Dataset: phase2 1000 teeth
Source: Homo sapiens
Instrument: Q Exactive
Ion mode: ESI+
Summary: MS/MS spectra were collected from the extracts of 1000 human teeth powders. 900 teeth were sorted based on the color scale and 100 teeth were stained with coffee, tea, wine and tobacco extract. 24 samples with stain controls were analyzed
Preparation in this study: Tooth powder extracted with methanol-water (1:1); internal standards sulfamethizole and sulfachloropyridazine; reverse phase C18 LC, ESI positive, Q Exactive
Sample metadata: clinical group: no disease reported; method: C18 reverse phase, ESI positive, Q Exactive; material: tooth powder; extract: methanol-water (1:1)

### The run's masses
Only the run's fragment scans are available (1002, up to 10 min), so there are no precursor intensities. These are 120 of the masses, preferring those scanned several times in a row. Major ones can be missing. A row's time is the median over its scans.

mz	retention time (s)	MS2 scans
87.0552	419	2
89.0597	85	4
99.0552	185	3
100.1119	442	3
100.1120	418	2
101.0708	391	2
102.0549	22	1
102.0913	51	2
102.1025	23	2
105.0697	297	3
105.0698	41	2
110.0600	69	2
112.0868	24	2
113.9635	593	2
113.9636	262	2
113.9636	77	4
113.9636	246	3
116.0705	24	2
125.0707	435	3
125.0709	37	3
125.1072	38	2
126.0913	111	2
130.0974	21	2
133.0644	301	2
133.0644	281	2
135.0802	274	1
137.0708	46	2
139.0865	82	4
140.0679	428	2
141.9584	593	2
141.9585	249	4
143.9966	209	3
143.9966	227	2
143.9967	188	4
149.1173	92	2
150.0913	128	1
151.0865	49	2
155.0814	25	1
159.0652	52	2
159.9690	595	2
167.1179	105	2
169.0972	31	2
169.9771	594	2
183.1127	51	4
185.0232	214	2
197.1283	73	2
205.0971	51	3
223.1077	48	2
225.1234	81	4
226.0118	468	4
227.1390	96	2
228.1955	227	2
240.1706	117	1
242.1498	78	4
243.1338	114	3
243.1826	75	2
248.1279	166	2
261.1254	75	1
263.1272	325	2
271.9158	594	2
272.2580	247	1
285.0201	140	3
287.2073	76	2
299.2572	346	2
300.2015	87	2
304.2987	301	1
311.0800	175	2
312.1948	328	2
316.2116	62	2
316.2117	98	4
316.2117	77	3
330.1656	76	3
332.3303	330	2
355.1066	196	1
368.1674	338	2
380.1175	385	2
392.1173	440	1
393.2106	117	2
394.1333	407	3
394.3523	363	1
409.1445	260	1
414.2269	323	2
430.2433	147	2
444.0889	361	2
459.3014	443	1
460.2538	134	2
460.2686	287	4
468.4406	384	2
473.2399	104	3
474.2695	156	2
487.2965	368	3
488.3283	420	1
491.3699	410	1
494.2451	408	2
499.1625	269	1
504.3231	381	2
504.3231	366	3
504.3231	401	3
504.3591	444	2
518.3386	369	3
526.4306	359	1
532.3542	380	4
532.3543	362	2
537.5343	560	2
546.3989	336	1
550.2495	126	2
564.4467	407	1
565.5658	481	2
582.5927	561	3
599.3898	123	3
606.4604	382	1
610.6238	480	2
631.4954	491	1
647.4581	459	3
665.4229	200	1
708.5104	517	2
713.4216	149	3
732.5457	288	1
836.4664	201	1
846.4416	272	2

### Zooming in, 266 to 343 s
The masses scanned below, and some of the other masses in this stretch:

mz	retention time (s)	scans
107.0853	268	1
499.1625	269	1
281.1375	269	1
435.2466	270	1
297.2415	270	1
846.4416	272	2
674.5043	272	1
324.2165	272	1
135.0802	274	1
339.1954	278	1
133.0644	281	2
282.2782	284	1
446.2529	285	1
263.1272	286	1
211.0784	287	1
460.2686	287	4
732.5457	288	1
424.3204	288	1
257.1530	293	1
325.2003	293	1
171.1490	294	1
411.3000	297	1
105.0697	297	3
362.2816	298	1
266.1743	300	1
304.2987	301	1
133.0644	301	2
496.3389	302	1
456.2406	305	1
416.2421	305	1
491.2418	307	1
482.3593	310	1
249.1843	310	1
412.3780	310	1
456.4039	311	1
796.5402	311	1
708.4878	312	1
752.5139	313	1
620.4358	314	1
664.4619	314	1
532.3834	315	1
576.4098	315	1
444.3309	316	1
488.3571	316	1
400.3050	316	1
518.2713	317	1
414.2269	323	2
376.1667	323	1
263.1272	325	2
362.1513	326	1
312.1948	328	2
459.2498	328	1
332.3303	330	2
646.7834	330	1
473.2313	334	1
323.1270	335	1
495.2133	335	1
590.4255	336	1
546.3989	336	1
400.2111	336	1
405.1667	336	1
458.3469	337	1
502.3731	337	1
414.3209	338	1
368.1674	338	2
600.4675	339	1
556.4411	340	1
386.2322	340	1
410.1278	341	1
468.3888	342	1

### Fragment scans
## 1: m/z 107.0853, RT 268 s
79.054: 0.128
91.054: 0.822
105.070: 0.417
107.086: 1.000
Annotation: Ion formula C8H11+; adduct and structure open.
Assigned peaks:
- 107.086 = C8H11+ precursor
- 91.054 = C7H7+ loss of CH4
- 79.054 = C6H7+ loss of C2H4
Candidates for C8H12O [M+H-H2O]+, with the chance of each:
- 2,5-dimethylcyclohexa-2,4-dien-1-ol, CC1=CC=C(C)C(O)C1 0.07
- 1,5-dimethylcyclohexa-2,4-dien-1-ol, CC1=CC=CC(C)(O)C1 0.06
- 1,4-dimethylcyclohexa-2,4-dien-1-ol, CC1=CCC(C)(O)C=C1 0.05
- other 0.82

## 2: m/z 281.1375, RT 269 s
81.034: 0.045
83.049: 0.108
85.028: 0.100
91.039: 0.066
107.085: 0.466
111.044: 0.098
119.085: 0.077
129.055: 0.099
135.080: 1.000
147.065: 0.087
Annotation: Ion formula C15H21O5+; adduct and structure open.
Assigned peaks:
- 147.065 = C6H11O4+ loss of C9H10O
- 135.080 = C9H11O+ loss of C6H10O4
- 129.055 = C6H9O3+ loss of C9H12O2
- 119.085 = C9H11+ loss of C6H10O5
- 111.044 = C6H7O2+ loss of C9H14O3
- 107.085 = C8H11+ loss of C7H10O5
- 91.039 = C3H7O3+ loss of C12H14O2
- 85.028 = C4H5O2+ loss of C11H16O3
- 83.049 = C5H7O+ loss of C10H14O4
- 81.034 = C5H5O+
Candidates for C15H22O6 [M+H-H2O]+, with the chance of each:
- Cc1ccc(C2OC(CO)C(O)C(C(O)CO)O2)cc1C 0.09
- Cc1ccc(C2OCC(O)C(C(O)C(O)CO)O2)c(C)c1 0.05
- other 0.86

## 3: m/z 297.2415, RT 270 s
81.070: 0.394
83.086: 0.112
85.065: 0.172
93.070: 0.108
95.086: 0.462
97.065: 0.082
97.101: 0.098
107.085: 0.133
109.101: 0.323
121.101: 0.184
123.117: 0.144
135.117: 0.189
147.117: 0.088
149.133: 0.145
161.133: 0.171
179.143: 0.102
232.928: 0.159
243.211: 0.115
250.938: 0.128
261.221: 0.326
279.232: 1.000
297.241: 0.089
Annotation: Ion formula C18H33O3+; adduct and structure open.
Assigned peaks:
- 297.241 = C18H33O3+ precursor
- 279.232 = C18H31O2+ loss of H2O
- 261.221 = C18H29O+ loss of 2 H2O
- 243.211 = C18H27+ loss of 3 H2O
- 179.143 = C12H19O+ loss of C6H14O2
- 161.133 = C12H17+
- 149.133 = C11H17+ loss of C7H16O3
- 147.117 = C11H15+
- 135.117 = C10H15+ loss of C8H18O3
- 123.117 = C9H15+ loss of C9H18O3
- 121.101 = C9H13+ loss of C9H20O3
- 109.101 = C8H13+ loss of C10H20O3
- 107.085 = C8H11+ loss of C10H22O3
- 97.101 = C7H13+
- 97.065 = C6H9O+
- 95.086 = C7H11+
- 93.070 = C7H9+
- 85.065 = C5H9O+
- 83.086 = C6H11+
- 81.070 = C6H9+

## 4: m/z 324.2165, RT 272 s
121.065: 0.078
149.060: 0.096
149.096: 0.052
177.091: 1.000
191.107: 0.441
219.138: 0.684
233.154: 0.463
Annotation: Ion formula C18H30NO4+; adduct and structure open.
Assigned peaks:
- 233.154 = C15H21O2+ loss of C3H9NO2
- 219.138 = C14H19O2+ loss of C4H11NO2
- 191.107 = C12H15O2+ loss of C6H15NO2
- 177.091 = C11H13O2+ loss of C7H17NO2
- 149.096 = C10H13O+ loss of C8H17NO3
- 149.060 = C9H9O2+ loss of C9H21NO2
- 121.065 = C8H9O+

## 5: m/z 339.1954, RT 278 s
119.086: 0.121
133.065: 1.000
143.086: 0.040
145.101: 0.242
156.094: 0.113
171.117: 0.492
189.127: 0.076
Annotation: Ion formula C22H27O3+; adduct and structure open. Likely class: Benzene and substituted derivatives.
Assigned peaks:
- 189.127 = C13H17O+ loss of C9H10O2
- 171.117 = C13H15+ loss of C9H12O3
- 156.094 = C12H12+•
- 145.101 = C11H13+ loss of C11H14O3
- 133.065 = C9H9O+
- 119.086 = C9H11+

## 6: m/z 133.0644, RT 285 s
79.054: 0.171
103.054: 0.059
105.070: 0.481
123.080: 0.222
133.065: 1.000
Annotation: Ion formula C9H9O+; adduct and structure open. Likely class: Benzene and substituted derivatives.
Assigned peaks:
- 133.065 = C9H9O+ precursor
- 105.070 = C8H9+ loss of CO
- 103.054 = C8H7+ loss of CH2O
- 79.054 = C6H7+ loss of C3H2O

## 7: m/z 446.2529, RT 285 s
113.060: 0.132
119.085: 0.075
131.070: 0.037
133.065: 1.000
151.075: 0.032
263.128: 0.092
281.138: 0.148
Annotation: Ion C25H36NO6+, likely [M+NH4]+ of C25H32O6; structure open.
Assigned peaks:
- 281.138 = C15H21O5+ loss of C10H15NO
- 263.128 = C15H19O4+ loss of C10H17NO2
- 133.065 = C9H9O+
- 119.085 = C9H11+
- 113.060 = C6H9O2+
Candidates for C25H32O6 [M+NH4]+, with the chance of each:
- Cc1ccc(C2OC3COC(c4ccc(C(C)C)cc4)OC3C(C(O)CO)O2)cc1C 0.18
- Cc1ccc(C2OCC3OC(c4ccc(C(C)C)cc4)OC(C(O)CO)C3O2)cc1C 0.10
- Cc1ccc(C2OC(C(O)CO)C3OC(c4ccc(C)c(C)c4)OC(C)C3O2)cc1C 0.05
- other 0.67

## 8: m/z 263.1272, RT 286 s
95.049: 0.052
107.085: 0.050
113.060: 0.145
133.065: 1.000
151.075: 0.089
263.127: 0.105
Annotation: Ion formula C15H19O4+; adduct and structure open. Likely class: Benzene and substituted derivatives.
Assigned peaks:
- 263.127 = C15H19O4+ precursor
- 151.075 = C9H11O2+ loss of C6H8O2
- 133.065 = C9H9O+ loss of C6H10O3
- 113.060 = C6H9O2+ loss of C9H10O2
- 107.085 = C8H11+ loss of C7H8O4
- 95.049 = C6H7O+ loss of C9H12O3

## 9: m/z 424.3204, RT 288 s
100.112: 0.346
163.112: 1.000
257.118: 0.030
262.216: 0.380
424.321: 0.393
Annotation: Ion C28H42NO2+, likely [M+H]+ of C28H41NO2; structure open. Likely class: Benzene and substituted derivatives.
Assigned peaks:
- 424.321 = C28H42NO2+ precursor
- 262.216 = C17H28NO+ loss of C11H14O
- 163.112 = C11H15O+
- 100.112 = C6H14N+
Candidates for C28H41NO2 [M+H]+, with the chance of each:
- CC(C)(C)c1ccc(O)c(CN(Cc2cc(C(C)(C)C)ccc2O)C2CCCCC2)c1 0.49
- Cc1cc(CN(Cc2cc(C)cc(C(C)C)c2O)C2CCCCC2)c(O)c(C(C)C)c1 (in silico) 0.05
- other 0.46

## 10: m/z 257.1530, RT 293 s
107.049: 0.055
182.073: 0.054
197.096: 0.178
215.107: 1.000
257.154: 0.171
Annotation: Ion formula C17H21O2+; adduct and structure open. Likely class: Prenol lipids.
Assigned peaks:
- 257.154 = C17H21O2+ precursor
- 215.107 = C14H15O2+ loss of C3H6
- 197.096 = C14H13O+ loss of C3H8O
- 107.049 = C7H7O+ loss of C10H14O

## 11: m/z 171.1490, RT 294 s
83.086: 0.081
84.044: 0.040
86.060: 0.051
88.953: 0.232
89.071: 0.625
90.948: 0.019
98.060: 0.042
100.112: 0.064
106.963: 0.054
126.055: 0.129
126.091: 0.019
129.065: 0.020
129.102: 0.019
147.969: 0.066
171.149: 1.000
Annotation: Ion C9H19N2O+, likely [M+H]+ of C9H18N2O; structure open.
Assigned peaks:
- 171.149 = C9H19N2O+ precursor
- 100.112 = C6H14N+ loss of C3H5NO
- 98.060 = C5H8NO+ loss of C4H11N
- 89.071 = C3H9N2O+ loss of C6H10
- 86.060 = C4H8NO+ loss of C5H11N
- 84.044 = C4H6NO+ loss of C5H13N
- 83.086 = C6H11+ loss of C3H8N2O
Candidates for C9H18N2O [M+H]+, with the chance of each:
- 2-amino-N-cyclohexylpropanamide, CC(N)C(=O)NC1CCCCC1 0.14
- 1-Cyclohexyl-3-ethylurea, CCNC(=O)NC1CCCCC1 0.06
- other 0.80

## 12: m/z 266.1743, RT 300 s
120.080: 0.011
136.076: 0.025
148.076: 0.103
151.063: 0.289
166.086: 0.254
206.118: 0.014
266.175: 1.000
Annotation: Ion C15H24NO3+, likely [M+H]+ of C15H23NO3; structure open. Likely class: Benzene and substituted derivatives.
Assigned peaks:
- 266.175 = C15H24NO3+ precursor
- 206.118 = C12H16NO2+ loss of C3H8O
- 166.086 = C9H12NO2+ loss of C6H12O
- 151.063 = C8H9NO2+•
- 148.076 = C9H10NO+ loss of C6H14O2
- 136.076 = C8H10NO+ loss of C7H14O2
Candidates for C15H23NO3 [M+H]+, with the chance of each:
- 2-butoxyethyl 4-(dimethylamino)benzoate, CCCCOCCOC(=O)c1ccc(N(C)C)cc1 0.46
- 6-hydroxyhexyl 4-(dimethylamino)benzoate, CN(C)c1ccc(C(=O)OCCCCCCO)cc1 0.23
- other 0.31

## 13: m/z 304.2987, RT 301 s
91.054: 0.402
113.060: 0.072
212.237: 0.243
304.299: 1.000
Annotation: [M]+ of C21H38N: Benzododecinium, CCCCCCCCCCCC[N+](C)(C)Cc1ccccc1, or an isomer much like it. Likely class: Benzene and substituted derivatives.
Assigned peaks:
- 304.299 = C21H38N+ precursor
- 212.237 = C14H30N+ loss of C7H8
- 91.054 = C7H7+

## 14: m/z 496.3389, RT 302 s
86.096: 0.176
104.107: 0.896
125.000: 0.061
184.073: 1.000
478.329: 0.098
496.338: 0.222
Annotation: [M+H]+ of LPC 16:0, C24H50NO7P (rule-based lipid annotation).
Assigned peaks:
- 496.338 = C24H51NO7P+ precursor
- 478.329 = C24H49NO6P+ loss of H2O
- 184.073 = C5H15NO4P+
- 125.000 = C2H6O4P+
- 104.107 = C5H14NO+
- 86.096 = C5H12N+

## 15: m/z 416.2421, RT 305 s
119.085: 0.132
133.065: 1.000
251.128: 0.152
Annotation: Ion C24H34NO5+, likely [M+NH4]+ of C24H30O5; structure open.
Assigned peaks:
- 251.128 = C14H19O4+ loss of C10H15NO
- 133.065 = C9H9O+
- 119.085 = C9H11+

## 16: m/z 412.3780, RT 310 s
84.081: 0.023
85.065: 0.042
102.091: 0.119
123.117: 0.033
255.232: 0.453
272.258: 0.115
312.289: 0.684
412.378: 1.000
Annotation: Ion C25H50NO3+, likely [M+H]+ of C25H49NO3; structure open. Likely class: Fatty Acyls.
Assigned peaks:
- 412.378 = C25H50NO3+ precursor
- 312.289 = C19H38NO2+ loss of C6H12O
- 272.258 = C16H34NO2+ loss of C9H16O
- 255.232 = C16H31O2+ loss of C9H19NO
- 123.117 = C9H15+
- 102.091 = C5H12NO+
- 85.065 = C5H9O+
Candidates for C25H49NO3 [M+H]+, with the chance of each:
- CCCCCCCCCCCCCC(=O)OCCN1C(C)(C)CC(O)CC1(C)C (in silico) 0.18
- other 0.82

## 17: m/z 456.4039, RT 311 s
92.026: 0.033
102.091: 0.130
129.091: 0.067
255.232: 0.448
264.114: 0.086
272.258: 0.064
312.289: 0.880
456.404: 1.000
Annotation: Ion formula C27H54NO4+; adduct and structure open. Likely class: Fatty Acyls.
Assigned peaks:
- 456.404 = C27H54NO4+ precursor
- 312.289 = C19H38NO2+ loss of C8H16O2
- 272.258 = C16H34NO2+ loss of C11H20O2
- 255.232 = C16H31O2+
- 129.091 = C7H13O2+
- 102.091 = C5H12NO+

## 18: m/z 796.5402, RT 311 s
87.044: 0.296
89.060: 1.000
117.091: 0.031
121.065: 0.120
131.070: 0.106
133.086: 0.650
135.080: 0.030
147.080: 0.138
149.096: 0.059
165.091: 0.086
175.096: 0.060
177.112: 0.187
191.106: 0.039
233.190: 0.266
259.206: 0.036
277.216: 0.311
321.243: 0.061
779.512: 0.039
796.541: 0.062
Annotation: Ion C40H78NO14+, likely [M+NH4]+ of C40H74O14; structure open. Likely class: Benzene and substituted derivatives.
Assigned peaks:
- 796.541 = C40H78NO14+ precursor
- 321.243 = C20H33O3+
- 277.216 = C18H29O2+
- 233.190 = C16H25O+
- 177.112 = C8H17O4+
- 175.096 = C8H15O4+
- 165.091 = C10H13O2+
- 149.096 = C10H13O+
- 147.080 = C10H11O+
- 133.086 = C6H13O3+
- 131.070 = C6H11O3+
- 121.065 = C8H9O+
- 89.060 = C4H9O2+
- 87.044 = C4H7O2+
Candidates for C40H74O14 [M+NH4]+, with the chance of each:
- Triton X-100.13, CC(C)(C)CC(C)(C)c1ccc(OCCOCCOCCOCCOCCOCCOCCOCCOCCOCCOCCOCCOCCO)cc1 0.48
- CCCCCCCCc1ccc(OCCOCCOCCOCCOCCOCCOCCOCCOCCOCCOCCOCCOCCO)cc1 0.15
- other 0.37

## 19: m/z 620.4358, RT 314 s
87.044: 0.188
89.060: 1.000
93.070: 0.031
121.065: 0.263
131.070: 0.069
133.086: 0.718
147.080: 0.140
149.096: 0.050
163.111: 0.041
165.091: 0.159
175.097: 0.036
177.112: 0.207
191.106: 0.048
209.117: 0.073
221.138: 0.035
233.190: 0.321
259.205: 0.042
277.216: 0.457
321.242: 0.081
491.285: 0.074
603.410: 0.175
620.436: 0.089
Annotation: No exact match. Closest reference: Nonoxynol-9, CCCCCCCCCc1ccc(OCCOCCOCCOCCOCCOCCOCCOCCOCCO)cc1 ([M+NH4]+ 634.4525), shifted by -14.0157 (-CH2). So [M+NH4]+ of C32H58O10. Reads as one CH2 fewer (demethylated form or lower homolog). The scaffold is a hypothesis.
Assigned peaks:
- 620.436 = C32H62NO10+ precursor
- 603.410 = C32H59O10+ loss of NH3
- 491.285 = C24H43O10+ loss of C8H19N
- 321.242 = C20H33O3+
- 277.216 = C18H29O2+
- 259.205 = C18H27O+
- 233.190 = C16H25O+
- 221.138 = C10H21O5+
- 209.117 = C12H17O3+
- 191.106 = C12H15O2+
- 177.112 = C8H17O4+
- 175.097 = C8H15O4+
- 165.091 = C10H13O2+
- 163.111 = C11H15O+
- 149.096 = C10H13O+
- 147.080 = C10H11O+
- 133.086 = C6H13O3+
- 131.070 = C6H11O3+
- 121.065 = C8H9O+
- 93.070 = C7H9+
- 89.060 = C4H9O2+
- 87.044 = C4H7O2+

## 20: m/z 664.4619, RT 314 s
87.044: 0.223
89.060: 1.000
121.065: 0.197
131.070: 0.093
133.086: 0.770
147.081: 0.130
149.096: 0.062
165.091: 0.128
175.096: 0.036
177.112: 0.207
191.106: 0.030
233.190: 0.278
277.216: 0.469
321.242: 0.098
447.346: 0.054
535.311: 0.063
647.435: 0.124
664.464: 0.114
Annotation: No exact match. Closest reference: Nonoxynol-9, CCCCCCCCCc1ccc(OCCOCCOCCOCCOCCOCCOCCOCCOCCO)cc1 ([M+NH4]+ 634.4525), shifted by +30.0106 (+CH2O). That gives C34H62O11 ([M+NH4]+). Treat the relationship as a lead only.
Assigned peaks:
- 664.464 = C34H66NO11+ precursor
- 647.435 = C34H63O11+ loss of NH3
- 321.242 = C20H33O3+
- 277.216 = C18H29O2+
- 191.106 = C12H15O2+
- 177.112 = C8H17O4+
- 175.096 = C8H15O4+
- 165.091 = C10H13O2+
- 149.096 = C10H13O+
- 147.081 = C10H11O+
- 133.086 = C6H13O3+
- 131.070 = C6H11O3+
- 121.065 = C8H9O+
- 89.060 = C4H9O2+
- 87.044 = C4H7O2+

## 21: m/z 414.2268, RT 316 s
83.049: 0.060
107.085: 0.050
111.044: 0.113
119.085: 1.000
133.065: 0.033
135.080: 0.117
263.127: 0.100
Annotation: Ion C24H32NO5+, likely [M+NH4]+ of C24H28O5; structure open.
Assigned peaks:
- 263.127 = C15H19O4+ loss of C9H13NO
- 135.080 = C9H11O+
- 119.085 = C9H11+
- 111.044 = C6H7O2+
- 107.085 = C8H11+
- 83.049 = C5H7O+

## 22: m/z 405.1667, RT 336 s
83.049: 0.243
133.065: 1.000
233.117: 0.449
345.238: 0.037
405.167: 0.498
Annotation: Ion formula probably C23H26NaO5+. This scan alone may not settle the call.
Assigned peaks:
- 405.167 = C23H26NaO5+ precursor
- 233.117 = C14H17O3+ loss of C9H9NaO2
- 133.065 = C9H9O+
- 83.049 = C5H7O+
Candidates for C23H26O5 [M+Na]+, with the chance of each:
- COc1ccc(C2CC(=O)c3c(OC)cc(OC)c(CC=C(C)C)c3O2)cc1 0.13
- other 0.87

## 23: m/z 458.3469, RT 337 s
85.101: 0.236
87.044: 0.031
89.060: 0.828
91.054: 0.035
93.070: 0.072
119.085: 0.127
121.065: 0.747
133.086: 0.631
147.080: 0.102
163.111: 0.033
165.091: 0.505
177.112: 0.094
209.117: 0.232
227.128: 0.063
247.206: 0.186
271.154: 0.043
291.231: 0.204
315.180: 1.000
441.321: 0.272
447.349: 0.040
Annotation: Ion C25H48NO6+, likely [M+NH4]+ of C25H44O6; structure open. Likely class: Benzene and substituted derivatives.
Assigned peaks:
- 441.321 = C25H45O6+ loss of NH3
- 315.180 = C16H27O6+ loss of C9H21N
- 271.154 = C14H23O5+ loss of C11H25NO
- 247.206 = C17H27O+
- 227.128 = C12H19O4+
- 209.117 = C12H17O3+
- 165.091 = C10H13O2+
- 147.080 = C10H11O+
- 121.065 = C8H9O+
- 119.085 = C9H11+
- 93.070 = C7H9+
- 85.101 = C6H13+
Candidates for C25H44O6 [M+NH4]+, with the chance of each:
- CCCCCCC(C)(C)c1ccc(OCCOCCOCCOCCOCCO)cc1 0.28
- CCCCCCCCCc1ccc(OCCOCCOCCOCCOCCO)cc1 0.14
- other 0.58

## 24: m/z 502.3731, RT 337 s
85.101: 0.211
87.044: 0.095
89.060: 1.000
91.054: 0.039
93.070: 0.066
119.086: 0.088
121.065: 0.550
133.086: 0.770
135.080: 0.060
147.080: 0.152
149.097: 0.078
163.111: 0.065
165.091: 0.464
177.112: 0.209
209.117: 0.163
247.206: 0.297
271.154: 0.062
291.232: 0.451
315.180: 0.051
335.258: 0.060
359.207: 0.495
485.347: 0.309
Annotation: Ion C27H52NO7+, likely [M+NH4]+ of C27H48O7; structure open. Likely class: Benzene and substituted derivatives.
Assigned peaks:
- 485.347 = C27H49O7+ loss of NH3
- 359.207 = C18H31O7+ loss of C9H21N
- 315.180 = C16H27O6+ loss of C11H25NO
- 271.154 = C14H23O5+
- 247.206 = C17H27O+
- 209.117 = C12H17O3+
- 165.091 = C10H13O2+
- 163.111 = C11H15O+
- 149.097 = C10H13O+
- 147.080 = C10H11O+
- 135.080 = C9H11O+
- 121.065 = C8H9O+
- 119.086 = C9H11+
- 93.070 = C7H9+
- 87.044 = C4H7O2+
- 85.101 = C6H13+
Candidates for C27H48O7 [M+NH4]+, with the chance of each:
- CCCCCCC(C)(C)c1ccc(OCCOCCOCCOCCOCCOCCO)cc1 0.21
- CCCCCCCCCc1ccc(OCCOCCOCCOCCOCCOCCO)cc1 0.14
- other 0.65

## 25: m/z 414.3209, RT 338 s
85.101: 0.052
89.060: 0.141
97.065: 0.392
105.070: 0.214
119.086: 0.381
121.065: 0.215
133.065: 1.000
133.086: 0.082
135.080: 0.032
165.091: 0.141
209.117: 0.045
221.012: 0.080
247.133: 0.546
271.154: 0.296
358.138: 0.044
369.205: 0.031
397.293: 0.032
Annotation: Ion C23H44NO5+, likely [M+NH4]+ of C23H40O5; structure open. Likely class: Phenol ethers.
Assigned peaks:
- 271.154 = C14H23O5+ loss of C9H21N
- 209.117 = C12H17O3+
- 165.091 = C10H13O2+
- 133.065 = C9H9O+
- 121.065 = C8H9O+
- 119.086 = C9H11+
- 105.070 = C8H9+
- 97.065 = C6H9O+
- 85.101 = C6H13+
Candidates for C23H40O5 [M+NH4]+, with the chance of each:
- nonoxynol 4, CCCCCCCCCc1ccc(OCCOCCOCCOCCO)cc1 0.28
- CCCCCCC(C)(C)c1ccc(OCCOCCOCCOCCO)cc1 0.24
- other 0.48

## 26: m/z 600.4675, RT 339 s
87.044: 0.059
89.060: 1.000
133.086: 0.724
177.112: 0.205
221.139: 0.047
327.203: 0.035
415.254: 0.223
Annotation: [M+NH4]+ of C30H62O10; probably Polidocanol, CCCCCCCCCCCCOCCOCCOCCOCCOCCOCCOCCOCCOCCO or a near isomer. Likely class: Organooxygen compounds.
Assigned peaks:
- 415.254 = C18H39O10+ loss of C12H27N
- 221.139 = C10H21O5+
- 177.112 = C8H17O4+
- 133.086 = C6H13O3+
- 89.060 = C4H9O2+
- 87.044 = C4H7O2+

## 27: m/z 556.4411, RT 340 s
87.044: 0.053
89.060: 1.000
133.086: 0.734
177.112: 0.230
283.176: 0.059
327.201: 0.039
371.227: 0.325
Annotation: [M+NH4]+ of C28H58O9; probably Octaethylene glycol monododecyl ether, CCCCCCCCCCCCOCCOCCOCCOCCOCCOCCOCCOCCO or a near isomer. Likely class: Organooxygen compounds.
Assigned peaks:
- 371.227 = C16H35O9+ loss of C12H27N
- 283.176 = C12H27O7+
- 177.112 = C8H17O4+
- 133.086 = C6H13O3+
- 89.060 = C4H9O2+
- 87.044 = C4H7O2+

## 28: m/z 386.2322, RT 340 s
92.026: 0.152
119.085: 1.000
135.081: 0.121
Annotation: Ion formula probably C23H32NO4+. Another ion of the same compound would help confirm this.
Assigned peaks:
- 135.081 = C9H11O+
- 119.085 = C9H11+
- 92.026 = C6H4O+•

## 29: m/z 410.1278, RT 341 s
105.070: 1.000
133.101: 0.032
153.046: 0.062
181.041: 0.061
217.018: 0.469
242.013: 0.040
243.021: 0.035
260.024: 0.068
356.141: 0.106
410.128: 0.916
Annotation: Ion C21H26Cl2NO3+, likely [M+H]+ of C21H25Cl2NO3; structure open.
Assigned peaks:
- 410.128 = C21H26Cl2NO3+ precursor
- 356.141 = C21H23ClNO2+
- 260.024 = C11H12Cl2NO2+ loss of C10H14O
- 217.018 = C10H11Cl2O+ loss of C11H15NO2
- 181.041 = C10H10ClO+
- 153.046 = C9H10Cl+
- 105.070 = C8H9+

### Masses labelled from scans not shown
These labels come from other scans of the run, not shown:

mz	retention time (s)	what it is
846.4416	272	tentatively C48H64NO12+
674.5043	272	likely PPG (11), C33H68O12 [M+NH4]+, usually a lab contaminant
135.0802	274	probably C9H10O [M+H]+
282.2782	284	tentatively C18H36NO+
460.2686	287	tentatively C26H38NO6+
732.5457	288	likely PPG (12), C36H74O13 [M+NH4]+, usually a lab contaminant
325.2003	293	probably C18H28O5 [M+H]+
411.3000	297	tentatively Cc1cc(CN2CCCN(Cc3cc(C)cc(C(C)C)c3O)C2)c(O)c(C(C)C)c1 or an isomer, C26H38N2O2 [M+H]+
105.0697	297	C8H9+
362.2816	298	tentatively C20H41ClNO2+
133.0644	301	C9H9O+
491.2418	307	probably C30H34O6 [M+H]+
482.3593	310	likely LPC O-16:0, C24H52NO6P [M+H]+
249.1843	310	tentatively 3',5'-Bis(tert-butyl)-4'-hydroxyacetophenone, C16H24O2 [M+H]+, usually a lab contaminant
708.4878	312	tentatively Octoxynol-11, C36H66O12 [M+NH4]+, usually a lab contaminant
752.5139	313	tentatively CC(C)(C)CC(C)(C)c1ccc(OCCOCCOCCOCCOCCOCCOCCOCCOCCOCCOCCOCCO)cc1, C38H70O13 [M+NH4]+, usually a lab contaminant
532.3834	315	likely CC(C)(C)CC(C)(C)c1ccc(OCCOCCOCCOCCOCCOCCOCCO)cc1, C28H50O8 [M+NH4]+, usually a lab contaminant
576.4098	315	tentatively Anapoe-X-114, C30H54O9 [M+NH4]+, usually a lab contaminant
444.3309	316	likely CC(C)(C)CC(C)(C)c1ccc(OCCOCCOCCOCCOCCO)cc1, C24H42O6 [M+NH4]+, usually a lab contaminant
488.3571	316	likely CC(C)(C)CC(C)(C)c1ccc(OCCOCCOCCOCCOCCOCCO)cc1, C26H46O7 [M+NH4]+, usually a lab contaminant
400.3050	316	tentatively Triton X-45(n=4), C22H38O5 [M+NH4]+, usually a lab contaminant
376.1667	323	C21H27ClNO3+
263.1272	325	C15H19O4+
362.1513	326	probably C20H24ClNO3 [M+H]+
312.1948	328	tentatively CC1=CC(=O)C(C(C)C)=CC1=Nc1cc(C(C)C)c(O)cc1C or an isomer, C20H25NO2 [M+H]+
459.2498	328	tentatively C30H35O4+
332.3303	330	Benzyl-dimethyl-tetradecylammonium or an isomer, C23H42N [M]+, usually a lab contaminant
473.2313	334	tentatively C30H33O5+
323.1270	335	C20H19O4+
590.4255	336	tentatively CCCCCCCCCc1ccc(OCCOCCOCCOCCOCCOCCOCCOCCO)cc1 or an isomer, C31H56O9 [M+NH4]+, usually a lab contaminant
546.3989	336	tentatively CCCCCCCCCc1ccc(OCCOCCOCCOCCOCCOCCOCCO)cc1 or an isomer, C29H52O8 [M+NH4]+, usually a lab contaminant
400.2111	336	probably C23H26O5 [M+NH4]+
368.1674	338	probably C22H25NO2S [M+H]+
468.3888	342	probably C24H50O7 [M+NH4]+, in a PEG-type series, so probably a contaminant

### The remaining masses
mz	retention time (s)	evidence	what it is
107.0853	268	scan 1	C8H11+
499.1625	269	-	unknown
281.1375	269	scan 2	C15H21O5+
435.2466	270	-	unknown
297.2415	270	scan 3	C18H33O3+
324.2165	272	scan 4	C18H30NO4+
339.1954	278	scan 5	C22H27O3+
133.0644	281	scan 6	C9H9O+
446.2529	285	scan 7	probably C25H32O6 [M+NH4]+
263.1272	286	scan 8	C15H19O4+
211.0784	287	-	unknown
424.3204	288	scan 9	probably C28H41NO2 [M+H]+
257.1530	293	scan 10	C17H21O2+
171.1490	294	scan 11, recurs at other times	probably C9H18N2O [M+H]+ (perhaps background, or a peak's tail)
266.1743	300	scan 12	probably C15H23NO3 [M+H]+
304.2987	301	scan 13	Benzododecinium or an isomer, C21H38N [M]+, usually a lab contaminant
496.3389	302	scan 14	LPC 16:0, C24H50NO7P [M+H]+
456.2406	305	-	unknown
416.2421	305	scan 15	probably C24H30O5 [M+NH4]+
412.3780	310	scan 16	probably C25H49NO3 [M+H]+
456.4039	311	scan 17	C27H54NO4+
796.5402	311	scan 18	probably C40H74O14 [M+NH4]+, in a PEG-type series, so probably a contaminant
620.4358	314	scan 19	probably C32H58O10 [M+NH4]+, in a PEG-type series, so probably a contaminant
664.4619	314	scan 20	probably C34H62O11 [M+NH4]+, in a PEG-type series, so probably a contaminant
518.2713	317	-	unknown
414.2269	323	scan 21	probably C24H28O5 [M+NH4]+
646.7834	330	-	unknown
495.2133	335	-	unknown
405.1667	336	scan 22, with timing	probably [M+Na]+ of the molecule that gives 400.2111 (C23H26O5)
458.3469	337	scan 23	probably C25H44O6 [M+NH4]+, in a PEG-type series, so probably a contaminant
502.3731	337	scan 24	probably C27H48O7 [M+NH4]+, in a PEG-type series, so probably a contaminant
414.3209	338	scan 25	probably C23H40O5 [M+NH4]+, in a PEG-type series, so probably a contaminant
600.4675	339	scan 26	likely Polidocanol or an isomer, C30H62O10 [M+NH4]+, usually a lab contaminant
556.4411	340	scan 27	likely Octaethylene glycol monododecyl ether or an isomer, C28H58O9 [M+NH4]+, usually a lab contaminant
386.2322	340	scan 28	tentatively C23H32NO4+
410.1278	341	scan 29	probably C21H25Cl2NO3 [M+H]+

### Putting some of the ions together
- At 336 s, 2 masses probably come from one molecule, C23H26O5: 400.2111 [M+NH4]+ and 405.1667 [M+Na]+.